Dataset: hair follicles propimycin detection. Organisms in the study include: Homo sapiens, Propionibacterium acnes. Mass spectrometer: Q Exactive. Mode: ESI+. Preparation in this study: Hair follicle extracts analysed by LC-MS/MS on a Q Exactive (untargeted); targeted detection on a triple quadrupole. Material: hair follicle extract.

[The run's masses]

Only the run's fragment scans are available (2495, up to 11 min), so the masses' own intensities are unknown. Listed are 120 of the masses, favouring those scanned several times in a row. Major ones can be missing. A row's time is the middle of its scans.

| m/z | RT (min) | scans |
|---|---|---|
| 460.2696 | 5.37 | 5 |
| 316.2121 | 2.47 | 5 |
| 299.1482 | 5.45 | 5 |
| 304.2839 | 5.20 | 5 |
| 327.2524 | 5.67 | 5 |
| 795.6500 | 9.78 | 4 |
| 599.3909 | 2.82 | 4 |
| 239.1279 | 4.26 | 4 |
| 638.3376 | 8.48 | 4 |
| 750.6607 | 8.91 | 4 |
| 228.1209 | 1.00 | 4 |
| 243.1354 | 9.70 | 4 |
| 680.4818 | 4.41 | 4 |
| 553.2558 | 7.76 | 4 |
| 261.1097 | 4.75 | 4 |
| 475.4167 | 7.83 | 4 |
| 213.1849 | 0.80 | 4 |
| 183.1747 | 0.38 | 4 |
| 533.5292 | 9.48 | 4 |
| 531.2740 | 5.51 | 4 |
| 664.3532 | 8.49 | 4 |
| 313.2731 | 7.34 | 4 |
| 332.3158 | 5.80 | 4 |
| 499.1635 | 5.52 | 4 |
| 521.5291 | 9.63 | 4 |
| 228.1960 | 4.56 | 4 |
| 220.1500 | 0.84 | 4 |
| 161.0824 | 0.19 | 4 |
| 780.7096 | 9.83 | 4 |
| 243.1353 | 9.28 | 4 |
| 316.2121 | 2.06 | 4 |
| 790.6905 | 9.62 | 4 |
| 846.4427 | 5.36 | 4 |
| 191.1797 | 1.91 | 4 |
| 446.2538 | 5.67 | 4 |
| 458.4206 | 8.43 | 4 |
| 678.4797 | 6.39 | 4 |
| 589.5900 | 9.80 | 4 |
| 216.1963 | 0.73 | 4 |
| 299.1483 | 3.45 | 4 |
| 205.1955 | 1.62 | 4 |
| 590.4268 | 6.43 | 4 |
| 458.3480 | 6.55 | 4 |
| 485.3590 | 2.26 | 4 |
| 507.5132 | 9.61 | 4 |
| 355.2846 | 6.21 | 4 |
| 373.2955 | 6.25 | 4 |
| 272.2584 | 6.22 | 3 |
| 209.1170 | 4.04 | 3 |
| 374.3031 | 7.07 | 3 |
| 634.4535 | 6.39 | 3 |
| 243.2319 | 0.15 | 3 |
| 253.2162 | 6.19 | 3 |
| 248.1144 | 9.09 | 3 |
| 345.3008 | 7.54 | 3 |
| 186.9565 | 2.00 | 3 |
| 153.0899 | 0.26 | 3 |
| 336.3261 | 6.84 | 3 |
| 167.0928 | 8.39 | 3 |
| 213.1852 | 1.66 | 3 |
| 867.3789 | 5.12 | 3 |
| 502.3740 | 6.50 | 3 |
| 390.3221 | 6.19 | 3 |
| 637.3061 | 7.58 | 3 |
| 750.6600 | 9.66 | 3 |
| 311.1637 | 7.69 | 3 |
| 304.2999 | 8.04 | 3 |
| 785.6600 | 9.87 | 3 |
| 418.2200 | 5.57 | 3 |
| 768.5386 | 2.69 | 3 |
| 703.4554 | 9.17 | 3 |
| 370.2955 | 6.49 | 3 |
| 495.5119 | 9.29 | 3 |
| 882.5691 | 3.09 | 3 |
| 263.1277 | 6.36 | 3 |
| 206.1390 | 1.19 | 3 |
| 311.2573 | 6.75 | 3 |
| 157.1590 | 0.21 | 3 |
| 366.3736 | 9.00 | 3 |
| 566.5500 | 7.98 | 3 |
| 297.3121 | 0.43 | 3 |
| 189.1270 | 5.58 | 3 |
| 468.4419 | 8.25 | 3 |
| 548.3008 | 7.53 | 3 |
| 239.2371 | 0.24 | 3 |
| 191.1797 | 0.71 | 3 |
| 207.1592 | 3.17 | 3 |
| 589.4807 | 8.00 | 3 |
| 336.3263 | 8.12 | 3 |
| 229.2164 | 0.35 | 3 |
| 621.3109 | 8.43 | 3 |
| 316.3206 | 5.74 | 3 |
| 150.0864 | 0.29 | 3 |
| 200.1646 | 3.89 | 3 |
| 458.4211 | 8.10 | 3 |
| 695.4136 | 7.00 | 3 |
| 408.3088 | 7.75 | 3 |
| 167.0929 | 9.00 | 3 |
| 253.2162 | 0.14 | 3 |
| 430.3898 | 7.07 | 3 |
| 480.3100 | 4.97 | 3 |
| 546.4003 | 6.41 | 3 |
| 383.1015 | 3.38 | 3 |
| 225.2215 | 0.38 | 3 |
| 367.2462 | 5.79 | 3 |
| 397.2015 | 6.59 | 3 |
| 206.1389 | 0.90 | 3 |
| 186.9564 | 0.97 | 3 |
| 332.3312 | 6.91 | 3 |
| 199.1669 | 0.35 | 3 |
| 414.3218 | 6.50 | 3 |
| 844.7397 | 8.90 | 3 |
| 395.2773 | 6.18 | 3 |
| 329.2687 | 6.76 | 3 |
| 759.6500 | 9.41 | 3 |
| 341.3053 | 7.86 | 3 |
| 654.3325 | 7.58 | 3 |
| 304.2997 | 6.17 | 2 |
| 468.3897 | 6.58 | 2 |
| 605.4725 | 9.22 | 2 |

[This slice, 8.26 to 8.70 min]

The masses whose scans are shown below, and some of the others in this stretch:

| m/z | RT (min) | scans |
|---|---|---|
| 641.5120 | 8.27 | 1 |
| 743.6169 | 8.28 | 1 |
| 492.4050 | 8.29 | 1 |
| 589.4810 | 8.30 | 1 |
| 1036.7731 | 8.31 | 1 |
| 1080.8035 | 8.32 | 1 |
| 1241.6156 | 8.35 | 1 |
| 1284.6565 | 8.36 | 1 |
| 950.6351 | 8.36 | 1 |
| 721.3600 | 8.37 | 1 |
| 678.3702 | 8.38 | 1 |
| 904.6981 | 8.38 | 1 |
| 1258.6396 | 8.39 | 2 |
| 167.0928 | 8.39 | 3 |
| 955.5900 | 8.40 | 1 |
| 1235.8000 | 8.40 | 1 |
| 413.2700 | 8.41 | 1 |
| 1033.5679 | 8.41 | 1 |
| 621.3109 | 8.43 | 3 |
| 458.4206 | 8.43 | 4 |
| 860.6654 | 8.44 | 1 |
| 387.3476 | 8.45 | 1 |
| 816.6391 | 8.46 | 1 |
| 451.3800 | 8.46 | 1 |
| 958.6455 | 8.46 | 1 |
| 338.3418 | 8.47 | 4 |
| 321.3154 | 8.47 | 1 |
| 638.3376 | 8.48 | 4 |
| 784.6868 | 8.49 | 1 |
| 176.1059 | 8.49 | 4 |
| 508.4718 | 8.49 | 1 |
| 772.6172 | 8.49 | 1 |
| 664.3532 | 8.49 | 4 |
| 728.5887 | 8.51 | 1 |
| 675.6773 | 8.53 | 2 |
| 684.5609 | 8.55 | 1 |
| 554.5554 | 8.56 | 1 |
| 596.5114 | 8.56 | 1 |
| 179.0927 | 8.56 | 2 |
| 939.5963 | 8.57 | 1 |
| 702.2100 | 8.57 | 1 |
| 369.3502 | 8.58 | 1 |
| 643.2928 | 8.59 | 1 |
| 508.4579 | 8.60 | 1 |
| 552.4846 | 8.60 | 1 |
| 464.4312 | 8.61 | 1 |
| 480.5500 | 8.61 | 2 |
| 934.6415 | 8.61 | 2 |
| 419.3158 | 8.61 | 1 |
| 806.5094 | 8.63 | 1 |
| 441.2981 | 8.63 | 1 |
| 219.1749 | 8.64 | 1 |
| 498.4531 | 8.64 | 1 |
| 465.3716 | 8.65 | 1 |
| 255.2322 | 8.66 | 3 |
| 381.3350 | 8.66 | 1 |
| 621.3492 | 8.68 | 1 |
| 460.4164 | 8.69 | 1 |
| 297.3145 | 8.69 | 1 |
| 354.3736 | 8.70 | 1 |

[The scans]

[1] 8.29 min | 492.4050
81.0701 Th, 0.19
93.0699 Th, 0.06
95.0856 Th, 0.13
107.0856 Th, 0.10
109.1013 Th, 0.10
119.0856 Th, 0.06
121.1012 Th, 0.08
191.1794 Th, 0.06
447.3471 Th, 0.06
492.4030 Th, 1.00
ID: Likely formula C30H50O4 ([M+NH4]+, ion C30H54NO4+). Likely class: Prenol lipids.
Chance of each structure for C30H50O4 [M+NH4]+:
eichlerianic acid, C=C(C)C1CCC2(C)C(CCC3C(C4(C)CCC(C(C)(C)O)O4)CCC32C)C1(C)CCC(=O)O: 0.34
CC(C)=CCCC(C)=CCCC(C)=CCCC=C(C)CC=CC1(C)CCC(C(C)(C)OO)OO1: 0.05
C=C(C)C(=O)CCC(C)(O)C1CCC2(C)C1C(O)CC1C3(C)CCC(O)C(C)(C)C3CCC12C: 0.05
other: 0.56
Peak assignments:
m/z 81.0701 C6H9+
m/z 93.0699 C7H9+
m/z 95.0856 C7H11+
m/z 107.0856 C8H11+
m/z 109.1013 C8H13+
m/z 119.0856 C9H11+
m/z 191.1794 C14H23+
m/z 447.3471 C28H47O4+ loss of C2H7N
m/z 492.4030 C30H54NO4+ precursor

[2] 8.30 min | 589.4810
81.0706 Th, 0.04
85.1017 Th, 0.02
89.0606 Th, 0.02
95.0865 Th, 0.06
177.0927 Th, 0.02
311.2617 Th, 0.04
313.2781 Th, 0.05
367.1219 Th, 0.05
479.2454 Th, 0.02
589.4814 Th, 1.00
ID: Ion formula probably C35H66NaO5+.

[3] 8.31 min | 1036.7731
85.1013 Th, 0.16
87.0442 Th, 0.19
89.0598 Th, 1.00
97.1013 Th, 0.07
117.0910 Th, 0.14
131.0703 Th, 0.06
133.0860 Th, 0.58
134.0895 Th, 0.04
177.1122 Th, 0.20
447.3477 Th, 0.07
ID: Likely formula C52H106O18 ([M+NH4]+, ion C52H110NO18+).
Chance of each structure for C52H106O18 [M+NH4]+:
CCCCCCCCCCCCCCCCCCOCCOCCOCCOCCOCCOCCOCCOCCOCCOCCOCCOCCOCCOCCOCCOCCOCCO: 0.48
other: 0.52
Peak assignments:
m/z 85.1013 C6H13+
m/z 87.0442 C4H7O2+
m/z 89.0598 C4H9O2+
m/z 97.1013 C7H13+
m/z 117.0910 C6H13O2+
m/z 131.0703 C6H11O3+
m/z 133.0860 C6H13O3+
m/z 177.1122 C8H17O4+
m/z 447.3477 C28H47O4+

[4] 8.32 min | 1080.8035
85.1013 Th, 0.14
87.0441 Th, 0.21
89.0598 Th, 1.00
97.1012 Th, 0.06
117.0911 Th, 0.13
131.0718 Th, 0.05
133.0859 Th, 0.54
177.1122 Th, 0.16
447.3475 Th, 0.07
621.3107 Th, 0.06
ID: Likely formula C54H110O19 ([M+NH4]+, ion C54H114NO19+). Likely class: Organooxygen compounds.
Chance of each structure for C54H110O19 [M+NH4]+:
CCCCCCCCCCCCCCCCCCOCCOCCOCCOCCOCCOCCOCCOCCOCCOCCOCCOCCOCCOCCOCCOCCOCCOCCO: 0.48
other: 0.52
Peak assignments:
m/z 85.1013 C6H13+
m/z 87.0441 C4H7O2+
m/z 89.0598 C4H9O2+
m/z 97.1012 C7H13+
m/z 117.0911 C6H13O2+
m/z 133.0859 C6H13O3+
m/z 177.1122 C8H17O4+
m/z 447.3475 C28H47O4+

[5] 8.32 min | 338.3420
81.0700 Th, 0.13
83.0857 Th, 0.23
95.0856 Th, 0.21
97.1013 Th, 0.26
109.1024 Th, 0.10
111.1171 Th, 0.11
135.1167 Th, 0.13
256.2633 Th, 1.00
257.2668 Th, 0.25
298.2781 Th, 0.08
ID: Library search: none. Formula candidates: C22H44NO+, score 0.70. Top candidate: [M+H]+ of C22H43NO. Assuming C22H44NO+: fragments: 256.2633 C16H34NO+, 111.1171 C8H15+, 97.1013 C7H13+, 95.0856 C7H11+, 83.0857 C6H11+, 81.0700 C6H9+.

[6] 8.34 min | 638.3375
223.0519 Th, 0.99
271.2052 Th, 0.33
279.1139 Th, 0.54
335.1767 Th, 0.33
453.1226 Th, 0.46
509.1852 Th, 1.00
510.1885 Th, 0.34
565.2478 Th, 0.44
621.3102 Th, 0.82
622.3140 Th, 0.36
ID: Tentatively CC(C)(C)c1ccc(OP2OCC3(CO2)COP(=O)(Oc2ccc(C(C)(C)C)cc2C(C)(C)C)OC3)c(C(C)(C)C)c1 (C33H50O7P2, [M+NH4]+).
Chance of each structure for C33H50O7P2 [M+NH4]+:
CC(C)(C)c1ccc(OP2OCC3(CO2)COP(=O)(Oc2ccc(C(C)(C)C)cc2C(C)(C)C)OC3)c(C(C)(C)C)c1: 0.55
other: 0.45
Peak assignments:
m/z 223.0519 C11H12O3P+
m/z 271.2052 C19H27O+
m/z 279.1139 C15H20O3P+
m/z 453.1226 C21H27O7P2+
m/z 509.1852 C25H35O7P2+
m/z 565.2478 C29H43O7P2+ loss of C4H11N
m/z 621.3102 C33H51O7P2+ loss of NH3

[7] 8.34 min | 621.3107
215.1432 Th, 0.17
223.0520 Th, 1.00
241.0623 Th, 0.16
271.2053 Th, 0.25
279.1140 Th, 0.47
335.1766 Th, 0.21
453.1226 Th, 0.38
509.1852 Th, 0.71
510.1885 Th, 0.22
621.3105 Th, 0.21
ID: Elutes with scan 6, and the two masses fit one molecule, C33H50O7P2, as [M+NH4]+ there and [M+H]+ here. That would make the ion C33H51O7P2+.
Peak assignments:
m/z 215.1432 C15H19O+
m/z 223.0520 C11H12O3P+
m/z 241.0623 C11H14O4P+
m/z 271.2053 C19H27O+
m/z 279.1140 C15H20O3P+
m/z 453.1226 C21H27O7P2+
m/z 509.1852 C25H35O7P2+
m/z 621.3105 C33H51O7P2+ precursor

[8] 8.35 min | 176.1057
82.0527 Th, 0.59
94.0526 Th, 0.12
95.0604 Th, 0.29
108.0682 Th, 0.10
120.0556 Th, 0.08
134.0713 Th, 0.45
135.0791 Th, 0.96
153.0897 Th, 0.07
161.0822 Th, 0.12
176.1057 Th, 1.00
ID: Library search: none. No confident formula. Small ions: 134.0713 C7H8N3+, 120.0556 C6H6N3+.

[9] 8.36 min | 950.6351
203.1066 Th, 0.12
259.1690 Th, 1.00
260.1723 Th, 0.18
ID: Ion formula probably C56H88NO11+.
Peak assignments:
m/z 203.1066 C13H15O2+
m/z 259.1690 C17H23O2+

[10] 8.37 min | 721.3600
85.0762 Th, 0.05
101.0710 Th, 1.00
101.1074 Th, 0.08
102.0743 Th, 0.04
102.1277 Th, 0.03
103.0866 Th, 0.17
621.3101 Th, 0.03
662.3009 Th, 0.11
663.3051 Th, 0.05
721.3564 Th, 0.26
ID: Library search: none. Formula candidates: C29H57N2O18+, score 0.08. Small ions: 103.0866 C4H11N2O+, 101.1074 C5H13N2+, 101.0710 C4H9N2O+.

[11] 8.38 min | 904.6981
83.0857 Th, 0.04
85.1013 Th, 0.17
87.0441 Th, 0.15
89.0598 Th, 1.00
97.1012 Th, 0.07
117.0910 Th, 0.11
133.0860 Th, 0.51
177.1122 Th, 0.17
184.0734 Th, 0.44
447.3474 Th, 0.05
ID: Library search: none. No confident formula. Small ions: 97.1012 C7H13+, 89.0598 C4H9O2+, 87.0441 C4H7O2+, 85.1013 C6H13+. Often a marker: 89.0598 (polyethylene glycol unit); isomers are possible.

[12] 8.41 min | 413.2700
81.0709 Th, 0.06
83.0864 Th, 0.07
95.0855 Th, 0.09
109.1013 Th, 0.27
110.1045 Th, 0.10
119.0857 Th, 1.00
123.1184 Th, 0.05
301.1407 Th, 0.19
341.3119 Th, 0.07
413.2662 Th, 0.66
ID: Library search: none. No confident formula. Small ions: 119.0857 C9H11+, 109.1013 C8H13+, 95.0855 C7H11+, 83.0864 C6H11+.

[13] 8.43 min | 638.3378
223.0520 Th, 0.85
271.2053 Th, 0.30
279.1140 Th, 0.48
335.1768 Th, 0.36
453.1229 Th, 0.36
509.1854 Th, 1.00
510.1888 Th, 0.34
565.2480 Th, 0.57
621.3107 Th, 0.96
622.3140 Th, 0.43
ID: Tentatively CC(C)(C)c1ccc(OP2OCC3(CO2)COP(=O)(Oc2ccc(C(C)(C)C)cc2C(C)(C)C)OC3)c(C(C)(C)C)c1 (C33H50O7P2, [M+NH4]+).
Chance of each structure for C33H50O7P2 [M+NH4]+:
CC(C)(C)c1ccc(OP2OCC3(CO2)COP(=O)(Oc2ccc(C(C)(C)C)cc2C(C)(C)C)OC3)c(C(C)(C)C)c1: 0.55
other: 0.45
Peak assignments:
m/z 223.0520 C11H12O3P+
m/z 271.2053 C19H27O+
m/z 279.1140 C15H20O3P+
m/z 335.1768 C19H28O3P+
m/z 453.1229 C21H27O7P2+
m/z 509.1854 C25H35O7P2+
m/z 565.2480 C29H43O7P2+ loss of C4H11N
m/z 621.3107 C33H51O7P2+ loss of NH3

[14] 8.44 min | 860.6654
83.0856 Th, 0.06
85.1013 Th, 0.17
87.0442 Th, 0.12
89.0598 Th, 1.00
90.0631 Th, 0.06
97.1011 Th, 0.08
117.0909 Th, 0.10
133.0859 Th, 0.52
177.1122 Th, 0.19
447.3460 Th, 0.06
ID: [M+NH4]+ of C44H90O14; a weak lead is CCCCCCCCCCCCCCCCCCOCCOCCOCCOCCOCCOCCOCCOCCOCCOCCOCCOCCOCCO or something close to it. Likely class: Organooxygen compounds.
Peak assignments:
m/z 83.0856 C6H11+
m/z 85.1013 C6H13+
m/z 87.0442 C4H7O2+
m/z 89.0598 C4H9O2+
m/z 97.1011 C7H13+
m/z 117.0909 C6H13O2+
m/z 133.0859 C6H13O3+
m/z 177.1122 C8H17O4+
m/z 447.3460 C28H47O4+

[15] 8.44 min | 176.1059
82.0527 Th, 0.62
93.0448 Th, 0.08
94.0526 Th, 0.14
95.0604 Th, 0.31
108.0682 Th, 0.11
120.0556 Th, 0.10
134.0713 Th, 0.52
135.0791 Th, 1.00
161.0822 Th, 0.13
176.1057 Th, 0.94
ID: Ion formula probably C11H14NO+. Another ion of the same compound would help confirm this.

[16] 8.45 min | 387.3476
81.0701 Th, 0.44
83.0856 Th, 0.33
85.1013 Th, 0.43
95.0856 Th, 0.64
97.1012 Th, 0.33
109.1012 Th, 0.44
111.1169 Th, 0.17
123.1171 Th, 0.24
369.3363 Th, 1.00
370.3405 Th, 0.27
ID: Tentatively the lipid MG 20:0 (C23H46O4, [M+H]+).
Peak assignments:
m/z 81.0701 C6H9+
m/z 83.0856 C6H11+
m/z 85.1013 C6H13+
m/z 95.0856 C7H11+
m/z 97.1012 C7H13+
m/z 109.1012 C8H13+
m/z 111.1169 C8H15+
m/z 369.3363 C23H45O3+ loss of H2O

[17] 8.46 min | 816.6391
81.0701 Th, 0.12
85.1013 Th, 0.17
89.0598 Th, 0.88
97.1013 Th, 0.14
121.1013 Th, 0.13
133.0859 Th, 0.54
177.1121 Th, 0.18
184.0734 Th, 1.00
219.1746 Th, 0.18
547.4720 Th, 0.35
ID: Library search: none. No confident formula. Small ions: 97.1013 C7H13+, 89.0598 C4H9O2+, 85.1013 C6H13+, 81.0701 C6H9+. Often a marker: 89.0598 (polyethylene glycol unit); isomers are possible.

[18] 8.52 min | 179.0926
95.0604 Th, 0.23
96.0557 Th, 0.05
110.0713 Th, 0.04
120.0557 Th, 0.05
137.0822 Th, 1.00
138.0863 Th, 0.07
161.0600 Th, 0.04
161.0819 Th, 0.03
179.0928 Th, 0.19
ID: Likely formula C8H10N4O ([M+H]+, ion C8H11N4O+).
Peak assignments:
m/z 95.0604 C5H7N2+ loss of C3H4N2O
m/z 96.0557 C4H6N3+ loss of C4H5NO
m/z 110.0713 C5H8N3+ loss of C3H3NO
m/z 120.0557 C6H6N3+ loss of C2H5NO
m/z 137.0822 C6H9N4+ loss of C2H2O
m/z 179.0928 C8H11N4O+ precursor

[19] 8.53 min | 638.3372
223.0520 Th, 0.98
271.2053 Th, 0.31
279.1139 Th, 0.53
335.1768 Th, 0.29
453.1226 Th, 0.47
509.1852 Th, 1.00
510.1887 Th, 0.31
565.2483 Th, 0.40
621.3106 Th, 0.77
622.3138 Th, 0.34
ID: Tentatively CC(C)(C)c1ccc(OP2OCC3(CO2)COP(=O)(Oc2ccc(C(C)(C)C)cc2C(C)(C)C)OC3)c(C(C)(C)C)c1 (C33H50O7P2, [M+NH4]+).
Chance of each structure for C33H50O7P2 [M+NH4]+:
CC(C)(C)c1ccc(OP2OCC3(CO2)COP(=O)(Oc2ccc(C(C)(C)C)cc2C(C)(C)C)OC3)c(C(C)(C)C)c1: 0.54
other: 0.46
Peak assignments:
m/z 223.0520 C11H12O3P+
m/z 271.2053 C19H27O+
m/z 279.1139 C15H20O3P+
m/z 453.1226 C21H27O7P2+
m/z 509.1852 C25H35O7P2+
m/z 565.2483 C29H43O7P2+ loss of C4H11N
m/z 621.3106 C33H51O7P2+ loss of NH3

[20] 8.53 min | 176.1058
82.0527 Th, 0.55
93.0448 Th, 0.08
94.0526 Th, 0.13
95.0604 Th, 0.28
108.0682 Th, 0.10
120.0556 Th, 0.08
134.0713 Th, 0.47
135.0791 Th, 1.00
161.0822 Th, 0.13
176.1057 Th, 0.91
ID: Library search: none. No confident formula. Small ions: 134.0713 C7H8N3+, 120.0556 C6H6N3+.

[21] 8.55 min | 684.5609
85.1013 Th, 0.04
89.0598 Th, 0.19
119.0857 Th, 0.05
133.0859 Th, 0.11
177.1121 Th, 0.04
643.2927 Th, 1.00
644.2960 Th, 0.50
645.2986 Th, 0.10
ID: Likely formula C36H74O10 ([M+NH4]+, ion C36H78NO10+). Much of the strong signal is not assigned to this ion.

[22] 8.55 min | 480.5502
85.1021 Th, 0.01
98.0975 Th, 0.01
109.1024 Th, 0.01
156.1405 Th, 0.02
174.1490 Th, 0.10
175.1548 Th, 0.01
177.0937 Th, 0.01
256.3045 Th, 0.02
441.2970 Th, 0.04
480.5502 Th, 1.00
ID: Likely siloxane background ion. A better scan would help confirm this.

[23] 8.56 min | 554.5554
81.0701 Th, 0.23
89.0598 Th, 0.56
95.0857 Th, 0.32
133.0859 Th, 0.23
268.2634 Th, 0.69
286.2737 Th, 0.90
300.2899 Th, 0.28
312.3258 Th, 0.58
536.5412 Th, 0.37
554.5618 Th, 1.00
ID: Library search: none. No confident formula. Small ions: 95.0857 C7H11+, 89.0598 C4H9O2+, 81.0701 C6H9+. Often a marker: 89.0598 (polyethylene glycol unit); isomers are possible.

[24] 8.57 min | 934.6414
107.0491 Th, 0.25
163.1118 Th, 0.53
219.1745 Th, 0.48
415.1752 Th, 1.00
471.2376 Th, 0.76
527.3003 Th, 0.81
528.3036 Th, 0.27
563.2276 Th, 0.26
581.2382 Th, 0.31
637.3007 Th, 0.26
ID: Likely CC(C)(C)c1cc(CCC(=O)OCC(CO)(COC(=O)CCc2cc(C(C)(C)C)c(O)c(C(C)(C)C)c2)COC(=O)CCc2cc(C(C)(C)C)c(O)c(C(C)(C)C)c2)cc(C(C)(C)C)c1O (C56H84O10, [M+NH4]+).
Chance of each structure for C56H84O10 [M+NH4]+:
CC(C)(C)c1cc(CCC(=O)OCC(CO)(COC(=O)CCc2cc(C(C)(C)C)c(O)c(C(C)(C)C)c2)COC(=O)CCc2cc(C(C)(C)C)c(O)c(C(C)(C)C)c2)cc(C(C)(C)C)c1O: 0.75
other: 0.25
Peak assignments:
m/z 107.0491 C7H7O+ hydroxybenzyl
m/z 163.1118 C11H15O+
m/z 219.1745 C15H23O+
m/z 415.1752 C23H27O7+
m/z 471.2376 C27H35O7+
m/z 527.3003 C31H43O7+
m/z 581.2382 C32H37O10+
m/z 637.3007 C36H45O10+

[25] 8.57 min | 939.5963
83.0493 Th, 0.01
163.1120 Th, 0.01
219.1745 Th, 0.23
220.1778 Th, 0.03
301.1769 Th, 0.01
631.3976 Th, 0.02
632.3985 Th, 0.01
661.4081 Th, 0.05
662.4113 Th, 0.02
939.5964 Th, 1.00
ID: Elutes with scan 24, and the two masses fit one molecule, C56H84O10, as [M+NH4]+ there and [M+Na]+ here. Tentatively CC(C)(C)c1cc(CCC(=O)OCC(CO)(COC(=O)CCc2cc(C(C)(C)C)c(O)c(C(C)(C)C)c2)COC(=O)CCc2cc(C(C)(C)C)c(O)c(C(C)(C)C)c2)cc(C(C)(C)C)c1O (C56H84O10, [M+Na]+).
Chance of each structure for C56H84O10 [M+Na]+:
CC(C)(C)c1cc(CCC(=O)OCC(CO)(COC(=O)CCc2cc(C(C)(C)C)c(O)c(C(C)(C)C)c2)COC(=O)CCc2cc(C(C)(C)C)c(O)c(C(C)(C)C)c2)cc(C(C)(C)C)c1O: 0.67
other: 0.33
Peak assignments:
m/z 83.0493 C5H7O+
m/z 219.1745 C15H23O+
m/z 301.1769 C17H26NaO3+
m/z 939.5964 C56H84NaO10+ precursor

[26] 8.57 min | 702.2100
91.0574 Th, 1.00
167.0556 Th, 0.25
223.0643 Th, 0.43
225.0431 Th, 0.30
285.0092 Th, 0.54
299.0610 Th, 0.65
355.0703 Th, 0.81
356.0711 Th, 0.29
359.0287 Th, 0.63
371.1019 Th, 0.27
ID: Likely siloxane background ion.

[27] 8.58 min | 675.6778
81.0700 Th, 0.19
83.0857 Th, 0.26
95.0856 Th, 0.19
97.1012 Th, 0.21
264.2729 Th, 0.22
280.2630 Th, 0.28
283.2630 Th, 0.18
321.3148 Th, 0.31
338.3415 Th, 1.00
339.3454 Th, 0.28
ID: Tentatively the lipid FA 22:1 amide (C22H43NO, [2M+H]+). Another ion of the same compound would help confirm this.
Peak assignments:
m/z 81.0700 C6H9+
m/z 83.0857 C6H11+
m/z 95.0856 C7H11+
m/z 97.1012 C7H13+
m/z 280.2630 C18H34NO+
m/z 283.2630 C18H35O2+
m/z 321.3148 C22H41O+
m/z 338.3415 C22H44NO+

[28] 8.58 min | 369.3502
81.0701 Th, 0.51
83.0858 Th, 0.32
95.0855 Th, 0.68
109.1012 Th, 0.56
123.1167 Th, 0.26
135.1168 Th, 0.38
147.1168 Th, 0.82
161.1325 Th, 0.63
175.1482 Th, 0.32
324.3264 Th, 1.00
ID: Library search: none. No confident formula. Small ions: 161.1325 C12H17+, 147.1168 C11H15+, 109.1012 C8H13+, 95.0855 C7H11+, 83.0858 C6H11+, 81.0701 C6H9+.

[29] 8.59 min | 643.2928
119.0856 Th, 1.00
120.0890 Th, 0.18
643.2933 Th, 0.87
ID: Tentatively CC(C)(C)c1ccc(OP2OCC3(CO2)COP(=O)(Oc2ccc(C(C)(C)C)cc2C(C)(C)C)OC3)c(C(C)(C)C)c1 (C33H50O7P2, [M+Na]+). Another ion of the same compound would help confirm this.
Peak assignments:
m/z 119.0856 C9H11+
m/z 643.2933 C33H50NaO7P2+ precursor

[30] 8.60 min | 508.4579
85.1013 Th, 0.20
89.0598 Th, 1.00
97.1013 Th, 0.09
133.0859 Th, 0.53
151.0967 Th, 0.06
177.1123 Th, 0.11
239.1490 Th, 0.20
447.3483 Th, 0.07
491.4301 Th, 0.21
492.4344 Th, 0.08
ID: [M+NH4]+ of C28H58O6; a weak lead is 2-[2-[2-[2-(2-octadecoxyethoxy)ethoxy]ethoxy]ethoxy]ethanol, CCCCCCCCCCCCCCCCCCOCCOCCOCCOCCOCCO or something close to it. Likely class: Organooxygen compounds.
Peak assignments:
m/z 85.1013 C6H13+
m/z 97.1013 C7H13+
m/z 151.0967 C6H15O4+
m/z 239.1490 C10H23O6+
m/z 491.4301 C28H59O6+ loss of NH3

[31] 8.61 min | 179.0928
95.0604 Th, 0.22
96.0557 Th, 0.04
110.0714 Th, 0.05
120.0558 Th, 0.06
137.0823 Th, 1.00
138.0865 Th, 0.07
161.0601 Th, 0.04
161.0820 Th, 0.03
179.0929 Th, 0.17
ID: Likely formula C8H10N4O ([M+H]+, ion C8H11N4O+).
Peak assignments:
m/z 95.0604 C5H7N2+ loss of C3H4N2O
m/z 96.0557 C4H6N3+ loss of C4H5NO
m/z 110.0714 C5H8N3+ loss of C3H3NO
m/z 120.0558 C6H6N3+ loss of C2H5NO
m/z 137.0823 C6H9N4+ loss of C2H2O
m/z 179.0929 C8H11N4O+ precursor

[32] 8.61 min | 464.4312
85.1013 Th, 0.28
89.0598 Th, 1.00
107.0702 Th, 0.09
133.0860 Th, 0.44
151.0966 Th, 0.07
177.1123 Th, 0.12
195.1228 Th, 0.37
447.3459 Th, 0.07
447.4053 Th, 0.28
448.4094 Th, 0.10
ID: [M+NH4]+ of C26H54O5; a weak lead is 2-[2-[2-(2-octadecoxyethoxy)ethoxy]ethoxy]ethanol, CCCCCCCCCCCCCCCCCCOCCOCCOCCOCCO or something close to it. Likely class: Organooxygen compounds.
Peak assignments:
m/z 85.1013 C6H13+
m/z 107.0702 C4H11O3+
m/z 151.0966 C6H15O4+
m/z 195.1228 C8H19O5+
m/z 447.4053 C26H55O5+ loss of NH3

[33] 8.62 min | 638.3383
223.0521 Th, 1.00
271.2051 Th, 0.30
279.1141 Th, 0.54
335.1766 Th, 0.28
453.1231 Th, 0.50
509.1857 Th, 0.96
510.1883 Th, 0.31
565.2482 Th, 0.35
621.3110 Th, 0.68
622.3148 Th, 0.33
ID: Tentatively CC(C)(C)c1ccc(OP2OCC3(CO2)COP(=O)(Oc2ccc(C(C)(C)C)cc2C(C)(C)C)OC3)c(C(C)(C)C)c1 (C33H50O7P2, [M+NH4]+).
Chance of each structure for C33H50O7P2 [M+NH4]+:
CC(C)(C)c1ccc(OP2OCC3(CO2)COP(=O)(Oc2ccc(C(C)(C)C)cc2C(C)(C)C)OC3)c(C(C)(C)C)c1: 0.54
other: 0.46
Peak assignments:
m/z 223.0521 C11H12O3P+
m/z 271.2051 C19H27O+
m/z 279.1141 C15H20O3P+
m/z 453.1231 C21H27O7P2+
m/z 509.1857 C25H35O7P2+
m/z 565.2482 C29H43O7P2+ loss of C4H11N
m/z 621.3110 C33H51O7P2+ loss of NH3

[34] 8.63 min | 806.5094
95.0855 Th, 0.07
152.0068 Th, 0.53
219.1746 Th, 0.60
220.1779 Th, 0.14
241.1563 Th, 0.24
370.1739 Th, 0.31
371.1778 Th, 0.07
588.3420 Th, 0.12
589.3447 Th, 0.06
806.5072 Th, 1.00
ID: Tentatively Irganox 3114, CC(C)(C)c1cc(Cn2c(=O)n(Cc3cc(C(C)(C)C)c(O)c(C(C)(C)C)c3)c(=O)n(Cc3cc(C(C)(C)C)c(O)c(C(C)(C)C)c3)c2=O)cc(C(C)(C)C)c1O (C48H69N3O6, [M+Na]+). Likely class: Benzene and substituted derivatives.
Chance of each structure for C48H69N3O6 [M+Na]+:
Irganox 3114, CC(C)(C)c1cc(Cn2c(=O)n(Cc3cc(C(C)(C)C)c(O)c(C(C)(C)C)c3)c(=O)n(Cc3cc(C(C)(C)C)c(O)c(C(C)(C)C)c3)c2=O)cc(C(C)(C)C)c1O: 0.66
other: 0.34
Peak assignments:
m/z 95.0855 C7H11+
m/z 152.0068 C3H3N3NaO3+
m/z 219.1746 C15H23O+
m/z 241.1563 C15H22NaO+
m/z 370.1739 C18H25N3NaO4+
m/z 806.5072 C48H69N3NaO6+ precursor

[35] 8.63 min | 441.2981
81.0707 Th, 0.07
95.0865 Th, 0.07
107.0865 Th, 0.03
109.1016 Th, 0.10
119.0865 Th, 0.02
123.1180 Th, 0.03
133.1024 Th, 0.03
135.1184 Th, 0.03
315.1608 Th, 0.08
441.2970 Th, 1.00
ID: Likely formula C26H42O4 ([M+Na]+, ion C26H42NaO4+). Another ion of the same compound would help confirm this.
Peak assignments:
m/z 81.0707 C6H9+
m/z 95.0865 C7H11+
m/z 107.0865 C8H11+
m/z 109.1016 C8H13+
m/z 119.0865 C9H11+
m/z 441.2970 C26H42NaO4+ precursor

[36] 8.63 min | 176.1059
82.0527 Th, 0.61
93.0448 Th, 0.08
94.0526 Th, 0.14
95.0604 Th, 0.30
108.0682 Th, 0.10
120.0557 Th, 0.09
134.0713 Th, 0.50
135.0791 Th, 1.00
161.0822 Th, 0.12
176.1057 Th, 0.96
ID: Ion formula probably C11H14NO+. Another ion of the same compound would help confirm this.

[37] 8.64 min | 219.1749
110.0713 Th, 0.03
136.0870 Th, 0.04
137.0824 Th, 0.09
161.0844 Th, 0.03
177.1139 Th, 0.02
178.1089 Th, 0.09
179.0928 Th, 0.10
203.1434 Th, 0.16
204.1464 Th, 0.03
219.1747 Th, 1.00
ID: Ion formula probably C15H23O+. The call may need more than this one scan.

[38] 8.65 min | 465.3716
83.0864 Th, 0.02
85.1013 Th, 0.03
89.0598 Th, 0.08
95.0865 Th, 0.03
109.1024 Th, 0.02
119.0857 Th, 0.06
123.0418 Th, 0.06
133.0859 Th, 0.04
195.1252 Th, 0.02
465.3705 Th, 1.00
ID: Likely formula C30H50O2 ([M+Na]+, ion C30H50NaO2+). Likely class: Prenol lipids. Another ion of the same compound would help confirm this.
Peak assignments:
m/z 83.0864 C6H11+
m/z 85.1013 C6H13+
m/z 95.0865 C7H11+
m/z 119.0857 C9H11+
m/z 123.0418 C5H8NaO2+
m/z 465.3705 C30H50NaO2+ precursor

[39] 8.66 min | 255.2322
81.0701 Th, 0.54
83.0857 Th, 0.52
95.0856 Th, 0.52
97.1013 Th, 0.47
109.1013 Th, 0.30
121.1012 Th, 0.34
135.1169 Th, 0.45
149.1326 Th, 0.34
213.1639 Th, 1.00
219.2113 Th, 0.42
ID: The ion is C16H31O2+. Likely class: Fatty Acyls.
Peak assignments:
m/z 81.0701 C6H9+
m/z 83.0857 C6H11+
m/z 95.0856 C7H11+
m/z 97.1013 C7H13+
m/z 109.1013 C8H13+
m/z 219.2113 C16H27+ loss of 2 H2O

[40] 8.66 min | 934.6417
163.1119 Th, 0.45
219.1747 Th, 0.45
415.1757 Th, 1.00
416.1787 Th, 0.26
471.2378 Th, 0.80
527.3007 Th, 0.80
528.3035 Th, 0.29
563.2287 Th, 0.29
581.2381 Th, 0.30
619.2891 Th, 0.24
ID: Likely CC(C)(C)c1cc(CCC(=O)OCC(CO)(COC(=O)CCc2cc(C(C)(C)C)c(O)c(C(C)(C)C)c2)COC(=O)CCc2cc(C(C)(C)C)c(O)c(C(C)(C)C)c2)cc(C(C)(C)C)c1O (C56H84O10, [M+NH4]+).
Chance of each structure for C56H84O10 [M+NH4]+:
CC(C)(C)c1cc(CCC(=O)OCC(CO)(COC(=O)CCc2cc(C(C)(C)C)c(O)c(C(C)(C)C)c2)COC(=O)CCc2cc(C(C)(C)C)c(O)c(C(C)(C)C)c2)cc(C(C)(C)C)c1O: 0.75
other: 0.25
Peak assignments:
m/z 163.1119 C11H15O+
m/z 219.1747 C15H23O+
m/z 415.1757 C23H27O7+
m/z 471.2378 C27H35O7+
m/z 527.3007 C31H43O7+
m/z 581.2381 C32H37O10+

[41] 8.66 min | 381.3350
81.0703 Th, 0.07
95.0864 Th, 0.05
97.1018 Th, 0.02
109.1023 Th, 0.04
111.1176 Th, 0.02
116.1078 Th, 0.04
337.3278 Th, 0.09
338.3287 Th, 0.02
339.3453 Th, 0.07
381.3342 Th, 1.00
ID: Ion formula probably C22H46NaO3+. Another ion of the same compound would help confirm this.

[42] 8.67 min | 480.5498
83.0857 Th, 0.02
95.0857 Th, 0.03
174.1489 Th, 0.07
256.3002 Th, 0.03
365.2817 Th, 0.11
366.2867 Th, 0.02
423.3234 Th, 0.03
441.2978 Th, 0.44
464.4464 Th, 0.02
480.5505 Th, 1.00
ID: Likely siloxane background ion. A better scan would help confirm this.

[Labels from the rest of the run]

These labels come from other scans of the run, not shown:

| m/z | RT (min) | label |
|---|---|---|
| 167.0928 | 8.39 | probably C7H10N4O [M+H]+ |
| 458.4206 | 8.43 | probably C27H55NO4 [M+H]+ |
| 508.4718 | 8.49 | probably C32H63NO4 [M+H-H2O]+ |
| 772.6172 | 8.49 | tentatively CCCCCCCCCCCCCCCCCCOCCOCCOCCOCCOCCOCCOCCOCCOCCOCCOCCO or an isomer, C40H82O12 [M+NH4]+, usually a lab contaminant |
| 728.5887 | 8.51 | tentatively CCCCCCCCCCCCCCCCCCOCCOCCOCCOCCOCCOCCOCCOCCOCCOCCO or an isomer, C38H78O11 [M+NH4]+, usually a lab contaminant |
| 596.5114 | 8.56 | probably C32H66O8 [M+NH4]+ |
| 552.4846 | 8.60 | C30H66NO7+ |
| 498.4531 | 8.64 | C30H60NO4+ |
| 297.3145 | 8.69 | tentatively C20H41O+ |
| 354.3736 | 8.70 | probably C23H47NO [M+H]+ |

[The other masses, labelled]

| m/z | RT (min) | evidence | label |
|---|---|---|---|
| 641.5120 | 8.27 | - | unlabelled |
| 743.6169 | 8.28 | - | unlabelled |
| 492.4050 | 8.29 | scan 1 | probably C30H50O4 [M+NH4]+ |
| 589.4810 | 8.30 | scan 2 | tentatively C35H66NaO5+ |
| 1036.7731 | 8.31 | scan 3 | probably C52H106O18 [M+NH4]+ |
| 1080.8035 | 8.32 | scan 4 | probably C54H110O19 [M+NH4]+ |
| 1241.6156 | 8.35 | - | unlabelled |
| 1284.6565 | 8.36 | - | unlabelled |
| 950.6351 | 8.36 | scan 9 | tentatively C56H88NO11+ |
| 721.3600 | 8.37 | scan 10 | unlabelled |
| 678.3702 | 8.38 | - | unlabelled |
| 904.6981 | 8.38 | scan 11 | unlabelled |
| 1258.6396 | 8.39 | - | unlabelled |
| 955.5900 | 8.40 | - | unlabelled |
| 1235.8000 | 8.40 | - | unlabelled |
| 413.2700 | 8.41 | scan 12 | unlabelled |
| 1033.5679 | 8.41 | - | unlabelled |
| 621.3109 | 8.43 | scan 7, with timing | probably [M+H]+ of the molecule that gives 638.3376 (C33H50O7P2), usually a lab contaminant |
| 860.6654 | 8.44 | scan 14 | tentatively CCCCCCCCCCCCCCCCCCOCCOCCOCCOCCOCCOCCOCCOCCOCCOCCOCCOCCOCCO or an isomer, C44H90O14 [M+NH4]+, usually a lab contaminant |
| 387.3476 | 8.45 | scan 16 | tentatively MG 20:0, C23H46O4 [M+H]+ |
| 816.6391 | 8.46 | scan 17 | unlabelled |
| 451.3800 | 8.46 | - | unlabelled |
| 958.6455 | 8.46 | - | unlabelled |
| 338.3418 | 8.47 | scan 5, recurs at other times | unlabelled (perhaps background, or a peak's tail) |
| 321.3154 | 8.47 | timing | probably [M+H-NH3]+ of the molecule that gives 675.6773 (tentatively FA 22:1 amide), usually a lab contaminant |
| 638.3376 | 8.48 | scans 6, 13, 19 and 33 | tentatively CC(C)(C)c1ccc(OP2OCC3(CO2)COP(=O)(Oc2ccc(C(C)(C)C)cc2C(C)(C)C)OC3)c(C(C)(C)C)c1, C33H50O7P2 [M+NH4]+, usually a lab contaminant |
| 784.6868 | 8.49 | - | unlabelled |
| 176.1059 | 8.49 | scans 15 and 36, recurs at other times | tentatively C11H14NO+ (perhaps background, or a peak's tail) |
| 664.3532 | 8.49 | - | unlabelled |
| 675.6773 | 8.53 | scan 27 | tentatively FA 22:1 amide, C22H43NO [2M+H]+, usually a lab contaminant |
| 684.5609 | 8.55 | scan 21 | probably C36H74O10 [M+NH4]+ (the spectrum may be mixed) |
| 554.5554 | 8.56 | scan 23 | unlabelled |
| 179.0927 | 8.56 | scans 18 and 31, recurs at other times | probably C8H10N4O [M+H]+ (perhaps background, or a peak's tail) |
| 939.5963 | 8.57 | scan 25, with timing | probably [M+Na]+ of the molecule that gives 934.6415 (C56H84O10), usually a lab contaminant |
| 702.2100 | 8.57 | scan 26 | probably a siloxane background ion |
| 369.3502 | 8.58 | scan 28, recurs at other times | unlabelled (perhaps background, or a peak's tail) |
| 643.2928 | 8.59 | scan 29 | tentatively CC(C)(C)c1ccc(OP2OCC3(CO2)COP(=O)(Oc2ccc(C(C)(C)C)cc2C(C)(C)C)OC3)c(C(C)(C)C)c1, C33H50O7P2 [M+Na]+, usually a lab contaminant |
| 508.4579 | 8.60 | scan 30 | tentatively 2-[2-[2-[2-(2-octadecoxyethoxy)ethoxy]ethoxy]ethoxy]ethanol or an isomer, C28H58O6 [M+NH4]+, usually a lab contaminant |
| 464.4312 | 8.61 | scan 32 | tentatively 2-[2-[2-(2-octadecoxyethoxy)ethoxy]ethoxy]ethanol or an isomer, C26H54O5 [M+NH4]+, usually a lab contaminant |
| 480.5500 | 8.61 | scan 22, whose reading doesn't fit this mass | unlabelled |
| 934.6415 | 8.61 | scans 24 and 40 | likely CC(C)(C)c1cc(CCC(=O)OCC(CO)(COC(=O)CCc2cc(C(C)(C)C)c(O)c(C(C)(C)C)c2)COC(=O)CCc2cc(C(C)(C)C)c(O)c(C(C)(C)C)c2)cc(C(C)(C)C)c1O, C56H84O10 [M+NH4]+, usually a lab contaminant |
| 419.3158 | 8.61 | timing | probably [M+H]+ of the molecule that gives 441.2981 (C26H42O4) |
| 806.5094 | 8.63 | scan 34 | tentatively Irganox 3114, C48H69N3O6 [M+Na]+, usually a lab contaminant |
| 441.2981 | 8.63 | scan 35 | probably C26H42O4 [M+Na]+ |
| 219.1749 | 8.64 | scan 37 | tentatively C15H23O+ |
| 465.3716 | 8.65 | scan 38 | probably C30H50O2 [M+Na]+ |
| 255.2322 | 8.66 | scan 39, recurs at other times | C16H31O2+ (perhaps background, or a peak's tail) |
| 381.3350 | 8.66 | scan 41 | tentatively C22H46NaO3+ |
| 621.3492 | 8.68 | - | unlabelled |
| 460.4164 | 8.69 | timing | probably [M+NH4]+ of the molecule that gives 465.3716 (C30H50O2) |

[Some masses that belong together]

- At 8.48 min, 2 masses probably come from one molecule, tentatively CC(C)(C)c1ccc(OP2OCC3(CO2)COP(=O)(Oc2ccc(C(C)(C)C)cc2C(C)(C)C)OC3)c(C(C)(C)C)c1 (C33H50O7P2), usually a lab contaminant: 638.3376 [M+NH4]+ and 621.3109 [M+H]+.
- At 8.53 min, 2 masses probably come from one molecule, tentatively FA 22:1 amide (C22H43NO), usually a lab contaminant: 675.6773 [2M+H]+ and 321.3154 [M+H-NH3]+.
- At 8.61 min, 2 masses probably come from one molecule, likely CC(C)(C)c1cc(CCC(=O)OCC(CO)(COC(=O)CCc2cc(C(C)(C)C)c(O)c(C(C)(C)C)c2)COC(=O)CCc2cc(C(C)(C)C)c(O)c(C(C)(C)C)c2)cc(C(C)(C)C)c1O (C56H84O10), usually a lab contaminant: 934.6415 [M+NH4]+ and 939.5963 [M+Na]+.
- At 8.63 min, 2 masses probably come from one molecule, C26H42O4: 441.2981 [M+Na]+ and 419.3158 [M+H]+.
- At 8.65 min, 2 masses probably come from one molecule, C30H50O2: 465.3716 [M+Na]+ and 460.4164 [M+NH4]+.